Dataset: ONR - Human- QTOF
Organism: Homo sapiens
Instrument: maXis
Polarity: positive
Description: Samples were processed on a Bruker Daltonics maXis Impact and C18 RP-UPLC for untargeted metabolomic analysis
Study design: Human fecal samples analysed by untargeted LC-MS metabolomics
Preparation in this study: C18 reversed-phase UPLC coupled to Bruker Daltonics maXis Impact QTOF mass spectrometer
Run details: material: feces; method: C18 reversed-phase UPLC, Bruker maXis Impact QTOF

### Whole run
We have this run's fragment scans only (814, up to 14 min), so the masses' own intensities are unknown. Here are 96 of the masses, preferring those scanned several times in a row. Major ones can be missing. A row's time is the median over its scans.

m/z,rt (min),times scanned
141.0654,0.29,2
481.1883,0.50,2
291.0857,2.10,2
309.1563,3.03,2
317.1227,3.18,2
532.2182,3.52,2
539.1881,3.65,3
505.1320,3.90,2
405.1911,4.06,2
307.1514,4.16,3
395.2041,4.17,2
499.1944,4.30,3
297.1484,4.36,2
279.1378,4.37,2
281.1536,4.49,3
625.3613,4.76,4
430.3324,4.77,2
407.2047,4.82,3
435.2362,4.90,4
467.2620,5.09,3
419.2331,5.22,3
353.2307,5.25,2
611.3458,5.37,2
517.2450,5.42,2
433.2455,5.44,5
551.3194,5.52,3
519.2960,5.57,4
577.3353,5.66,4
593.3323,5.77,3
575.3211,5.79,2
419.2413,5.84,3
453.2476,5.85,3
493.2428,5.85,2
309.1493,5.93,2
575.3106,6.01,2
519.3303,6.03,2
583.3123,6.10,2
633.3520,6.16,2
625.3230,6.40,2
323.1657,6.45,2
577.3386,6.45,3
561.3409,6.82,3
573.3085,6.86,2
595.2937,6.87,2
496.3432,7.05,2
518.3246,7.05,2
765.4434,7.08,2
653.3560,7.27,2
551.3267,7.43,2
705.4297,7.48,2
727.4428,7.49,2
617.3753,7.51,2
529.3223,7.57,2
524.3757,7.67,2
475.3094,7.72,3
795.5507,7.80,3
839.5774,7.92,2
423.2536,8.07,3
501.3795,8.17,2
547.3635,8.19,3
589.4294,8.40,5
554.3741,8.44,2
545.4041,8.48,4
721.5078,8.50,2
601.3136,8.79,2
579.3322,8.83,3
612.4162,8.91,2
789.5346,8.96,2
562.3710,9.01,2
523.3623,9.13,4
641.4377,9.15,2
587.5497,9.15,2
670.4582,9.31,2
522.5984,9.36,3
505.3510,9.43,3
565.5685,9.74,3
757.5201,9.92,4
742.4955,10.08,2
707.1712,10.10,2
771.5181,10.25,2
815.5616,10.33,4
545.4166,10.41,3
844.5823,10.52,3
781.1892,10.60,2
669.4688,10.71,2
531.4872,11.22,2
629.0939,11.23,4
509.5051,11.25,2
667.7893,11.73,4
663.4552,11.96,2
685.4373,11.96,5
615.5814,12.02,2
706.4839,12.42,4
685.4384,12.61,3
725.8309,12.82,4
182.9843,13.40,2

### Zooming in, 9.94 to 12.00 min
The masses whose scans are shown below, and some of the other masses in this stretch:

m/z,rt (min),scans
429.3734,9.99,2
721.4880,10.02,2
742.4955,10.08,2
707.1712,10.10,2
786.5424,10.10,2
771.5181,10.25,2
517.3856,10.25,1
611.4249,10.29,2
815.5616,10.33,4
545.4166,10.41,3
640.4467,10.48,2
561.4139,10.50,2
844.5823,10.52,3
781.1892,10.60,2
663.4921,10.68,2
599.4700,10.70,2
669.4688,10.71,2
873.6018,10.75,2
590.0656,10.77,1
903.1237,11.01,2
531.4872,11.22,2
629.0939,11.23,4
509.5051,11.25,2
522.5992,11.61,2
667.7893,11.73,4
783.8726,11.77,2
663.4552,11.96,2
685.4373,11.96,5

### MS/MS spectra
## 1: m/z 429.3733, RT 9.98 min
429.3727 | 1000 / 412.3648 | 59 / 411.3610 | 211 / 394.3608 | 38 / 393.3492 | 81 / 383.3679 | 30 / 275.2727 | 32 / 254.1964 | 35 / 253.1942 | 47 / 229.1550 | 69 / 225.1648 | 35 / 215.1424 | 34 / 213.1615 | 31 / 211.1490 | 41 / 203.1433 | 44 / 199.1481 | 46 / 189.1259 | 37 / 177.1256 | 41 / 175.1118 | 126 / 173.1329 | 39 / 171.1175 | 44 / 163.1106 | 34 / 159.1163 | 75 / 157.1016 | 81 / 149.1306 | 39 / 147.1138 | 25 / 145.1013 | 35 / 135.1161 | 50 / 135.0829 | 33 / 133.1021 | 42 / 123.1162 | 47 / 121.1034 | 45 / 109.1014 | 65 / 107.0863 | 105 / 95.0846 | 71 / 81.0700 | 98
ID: Ion C29H49O2+, likely [M+H]+ of C29H48O2; structure open. Estimated probability 0.89. Class: Steroids and steroid derivatives.
Chance of each structure for C29H48O2 [M+H]+: 0.18 CCC(CCC(C)C1CCC2C3C(=O)C=C4CC(O)CCC4(C)C3CCC12C)C(C)C; 0.06 CCC(CCC(C)C1CCC2C3C(C=O)=C4CC(O)CCC4(C)C3CCC12C)C(C)C; 0.76 none of these
Peak assignments: m/z 429.3727 C29H49O2+ precursor; m/z 411.3610 C29H47O+ (H2O lost); m/z 393.3492 C29H45+ (2 H2O lost); m/z 383.3679 C28H47+ (CH2O2 lost); m/z 275.2727 C20H35+; m/z 225.1648 C17H21+; m/z 215.1424 C15H19O+; m/z 213.1615 C16H21+; m/z 211.1490 C16H19+; m/z 203.1433 C14H19O+; m/z 199.1481 C15H19+; m/z 189.1259 C13H17O+; m/z 177.1256 C12H17O+; m/z 175.1118 C12H15O+; m/z 173.1329 C13H17+; m/z 171.1175 C13H15+; m/z 163.1106 C11H15O+; m/z 159.1163 C12H15+; m/z 157.1016 C12H13+; m/z 145.1013 C11H13+; m/z 135.1161 C10H15+; m/z 133.1021 C10H13+; m/z 123.1162 C9H15+; m/z 109.1014 C8H13+; m/z 107.0863 C8H11+; m/z 95.0846 C7H11+; m/z 81.0700 C6H9+

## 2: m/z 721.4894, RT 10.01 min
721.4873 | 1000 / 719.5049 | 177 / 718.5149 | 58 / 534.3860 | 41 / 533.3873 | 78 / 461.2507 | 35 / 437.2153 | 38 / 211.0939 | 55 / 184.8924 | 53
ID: Ion formula probably C39H70NaO10+. A better scan would help confirm this.

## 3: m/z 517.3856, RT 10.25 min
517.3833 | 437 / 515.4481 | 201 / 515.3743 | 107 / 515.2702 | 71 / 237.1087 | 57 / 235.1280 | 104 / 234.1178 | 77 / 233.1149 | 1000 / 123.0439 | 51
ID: Ion C30H54NaO5+, likely [M+Na]+ of C30H54O5; structure open. A better scan would help confirm this. Estimated probability 0.79.
Peak assignments: m/z 517.3833 C30H54NaO5+ precursor; m/z 237.1087 C11H18NaO4+; m/z 235.1280 C12H20NaO3+; m/z 123.0439 C7H7O2+

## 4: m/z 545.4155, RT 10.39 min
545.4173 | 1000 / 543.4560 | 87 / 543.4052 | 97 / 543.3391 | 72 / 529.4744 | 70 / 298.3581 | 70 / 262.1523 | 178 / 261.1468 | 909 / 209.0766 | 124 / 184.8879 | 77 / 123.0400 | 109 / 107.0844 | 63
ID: Ion C32H58NaO5+, likely [M+Na]+ of C32H58O5; structure open. A better scan would help confirm this. Estimated probability 0.82.
Peak assignments: m/z 545.4173 C32H58NaO5+ precursor; m/z 209.0766 C9H14NaO4+; m/z 123.0400 C5H8NaO2+

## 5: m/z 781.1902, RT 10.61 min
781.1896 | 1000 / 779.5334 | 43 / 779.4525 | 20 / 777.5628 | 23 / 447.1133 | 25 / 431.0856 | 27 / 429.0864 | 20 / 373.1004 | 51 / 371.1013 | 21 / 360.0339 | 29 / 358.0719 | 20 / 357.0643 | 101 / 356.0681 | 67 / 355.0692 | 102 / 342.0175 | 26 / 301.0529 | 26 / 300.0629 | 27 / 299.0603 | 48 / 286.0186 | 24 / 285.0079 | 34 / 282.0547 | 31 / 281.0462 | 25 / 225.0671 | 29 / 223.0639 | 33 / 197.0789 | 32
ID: Reads as siloxane background ion. A better scan would help confirm this. Estimated probability 0.93.

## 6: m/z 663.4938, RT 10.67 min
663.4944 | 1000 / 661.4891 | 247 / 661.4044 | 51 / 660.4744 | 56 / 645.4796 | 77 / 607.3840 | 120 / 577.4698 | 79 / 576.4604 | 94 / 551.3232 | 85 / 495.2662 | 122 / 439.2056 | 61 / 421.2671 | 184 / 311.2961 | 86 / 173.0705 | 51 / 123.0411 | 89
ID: The ion is C36H68N2NaO7+. A better scan would help confirm this.

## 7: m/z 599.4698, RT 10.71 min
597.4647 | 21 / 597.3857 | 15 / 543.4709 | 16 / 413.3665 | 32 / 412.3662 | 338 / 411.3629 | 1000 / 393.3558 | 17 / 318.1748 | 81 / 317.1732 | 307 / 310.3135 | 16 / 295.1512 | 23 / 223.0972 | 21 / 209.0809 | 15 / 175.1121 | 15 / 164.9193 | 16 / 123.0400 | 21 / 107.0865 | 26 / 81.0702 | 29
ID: Ion C38H63O5+, likely [M+H]+ of C38H62O5; structure open. Estimated probability 0.73.
Chance of each structure for C38H62O5 [M+H]+: 0.15 CCC(CCC(C)C1CCC2C3C(=O)C=C4CC(OC(=O)CCCCCCCC(=O)O)CCC4(C)C3CCC12C)C(C)C (in silico); 0.85 none of these
Peak assignments: m/z 411.3629 C29H47O+; m/z 317.1732 C19H25O4+

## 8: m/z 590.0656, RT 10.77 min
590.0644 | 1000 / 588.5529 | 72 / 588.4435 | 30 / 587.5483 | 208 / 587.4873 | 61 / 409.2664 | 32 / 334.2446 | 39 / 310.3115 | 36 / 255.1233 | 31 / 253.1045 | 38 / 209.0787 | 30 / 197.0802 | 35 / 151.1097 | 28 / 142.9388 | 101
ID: Reads as inorganic or metal-containing ion. A better scan would help confirm this. Estimated probability 0.76.

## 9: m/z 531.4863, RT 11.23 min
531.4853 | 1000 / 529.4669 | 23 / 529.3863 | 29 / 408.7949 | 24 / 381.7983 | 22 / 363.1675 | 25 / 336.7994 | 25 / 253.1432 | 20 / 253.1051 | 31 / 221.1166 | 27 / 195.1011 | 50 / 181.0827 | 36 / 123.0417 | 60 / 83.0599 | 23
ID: The ion is C32H64N2NaO2+. This ion alone may not settle the call.

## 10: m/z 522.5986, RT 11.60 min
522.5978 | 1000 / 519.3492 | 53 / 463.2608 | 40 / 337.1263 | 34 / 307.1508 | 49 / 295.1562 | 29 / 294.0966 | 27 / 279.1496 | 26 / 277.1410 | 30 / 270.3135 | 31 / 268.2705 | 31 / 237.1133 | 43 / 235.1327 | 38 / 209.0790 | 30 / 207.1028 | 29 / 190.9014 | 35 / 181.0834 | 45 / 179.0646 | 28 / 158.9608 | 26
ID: Ion formula probably C36H76N+. A better scan would help confirm this.

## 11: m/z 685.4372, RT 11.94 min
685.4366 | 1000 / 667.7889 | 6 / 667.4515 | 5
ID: The ion is C42H63NaO4P+. This ion alone may not settle the call.

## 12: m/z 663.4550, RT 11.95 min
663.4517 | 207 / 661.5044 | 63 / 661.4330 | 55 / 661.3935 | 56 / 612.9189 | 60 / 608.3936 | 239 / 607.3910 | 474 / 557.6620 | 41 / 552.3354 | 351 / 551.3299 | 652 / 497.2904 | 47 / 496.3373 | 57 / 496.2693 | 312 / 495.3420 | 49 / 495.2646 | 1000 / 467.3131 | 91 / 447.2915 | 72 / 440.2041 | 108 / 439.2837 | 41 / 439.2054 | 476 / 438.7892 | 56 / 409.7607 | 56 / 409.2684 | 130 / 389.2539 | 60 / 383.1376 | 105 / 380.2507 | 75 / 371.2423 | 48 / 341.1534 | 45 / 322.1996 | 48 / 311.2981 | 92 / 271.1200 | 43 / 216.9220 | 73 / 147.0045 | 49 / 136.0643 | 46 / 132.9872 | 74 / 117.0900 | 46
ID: Ion formula probably C42H64O4P+. A better scan would help confirm this. Estimated probability 0.61.
Chance of each structure for C42H63O4P [M+H]+: 0.25 Tris(2,4-di-tert-butylphenyl)phosphate, CC(C)(C)c1ccc(OP(=O)(Oc2ccc(C(C)(C)C)cc2C(C)(C)C)Oc2ccc(C(C)(C)C)cc2C(C)(C)C)c(C(C)(C)C)c1; 0.06 tris(3,5-ditert-butylphenyl) phosphate, CC(C)(C)c1cc(OP(=O)(Oc2cc(C(C)(C)C)cc(C(C)(C)C)c2)Oc2cc(C(C)(C)C)cc(C(C)(C)C)c2)cc(C(C)(C)C)c1; 0.04 tris(3,4-ditert-butylphenyl) phosphate, CC(C)(C)c1ccc(OP(=O)(Oc2ccc(C(C)(C)C)c(C(C)(C)C)c2)Oc2ccc(C(C)(C)C)c(C(C)(C)C)c2)cc1C(C)(C)C; 0.03 tris(2,5-ditert-butylphenyl) phosphate, CC(C)(C)c1ccc(C(C)(C)C)c(OP(=O)(Oc2cc(C(C)(C)C)ccc2C(C)(C)C)Oc2cc(C(C)(C)C)ccc2C(C)(C)C)c1; 0.62 none of these
Peak assignments: m/z 663.4517 C42H64O4P+ precursor; m/z 607.3910 C38H56O4P+ (C4H8 lost); m/z 551.3299 C34H48O4P+; m/z 495.2646 C30H40O4P+; m/z 439.2054 C26H32O4P+; m/z 383.1376 C22H24O4P+

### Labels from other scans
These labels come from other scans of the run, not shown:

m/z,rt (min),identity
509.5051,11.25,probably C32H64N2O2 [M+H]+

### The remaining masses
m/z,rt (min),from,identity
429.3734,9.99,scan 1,probably C29H48O2 [M+H]+
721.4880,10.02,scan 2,tentatively C39H70NaO10+
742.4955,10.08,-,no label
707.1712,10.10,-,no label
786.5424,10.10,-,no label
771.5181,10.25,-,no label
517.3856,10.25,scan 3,probably C30H54O5 [M+Na]+
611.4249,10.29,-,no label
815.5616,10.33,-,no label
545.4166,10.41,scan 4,probably C32H58O5 [M+Na]+
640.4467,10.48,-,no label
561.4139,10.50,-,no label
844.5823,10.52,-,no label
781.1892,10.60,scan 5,probably a siloxane background ion
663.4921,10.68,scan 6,probably C36H68N2NaO7+
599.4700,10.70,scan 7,probably C38H62O5 [M+H]+
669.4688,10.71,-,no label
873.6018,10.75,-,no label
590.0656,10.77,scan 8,probably an inorganic or metal-containing ion
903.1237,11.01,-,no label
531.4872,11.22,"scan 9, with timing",probably [M+Na]+ of the molecule that gives 509.5051 (C32H64N2O2)
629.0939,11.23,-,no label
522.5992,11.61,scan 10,tentatively C36H76N+
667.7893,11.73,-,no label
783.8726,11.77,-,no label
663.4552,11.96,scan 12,tentatively C42H64O4P+
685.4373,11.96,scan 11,probably C42H63NaO4P+

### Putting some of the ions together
- At 11.25 min, 2 masses probably come from one molecule, C32H64N2O2: 509.5051 [M+H]+ and 531.4872 [M+Na]+.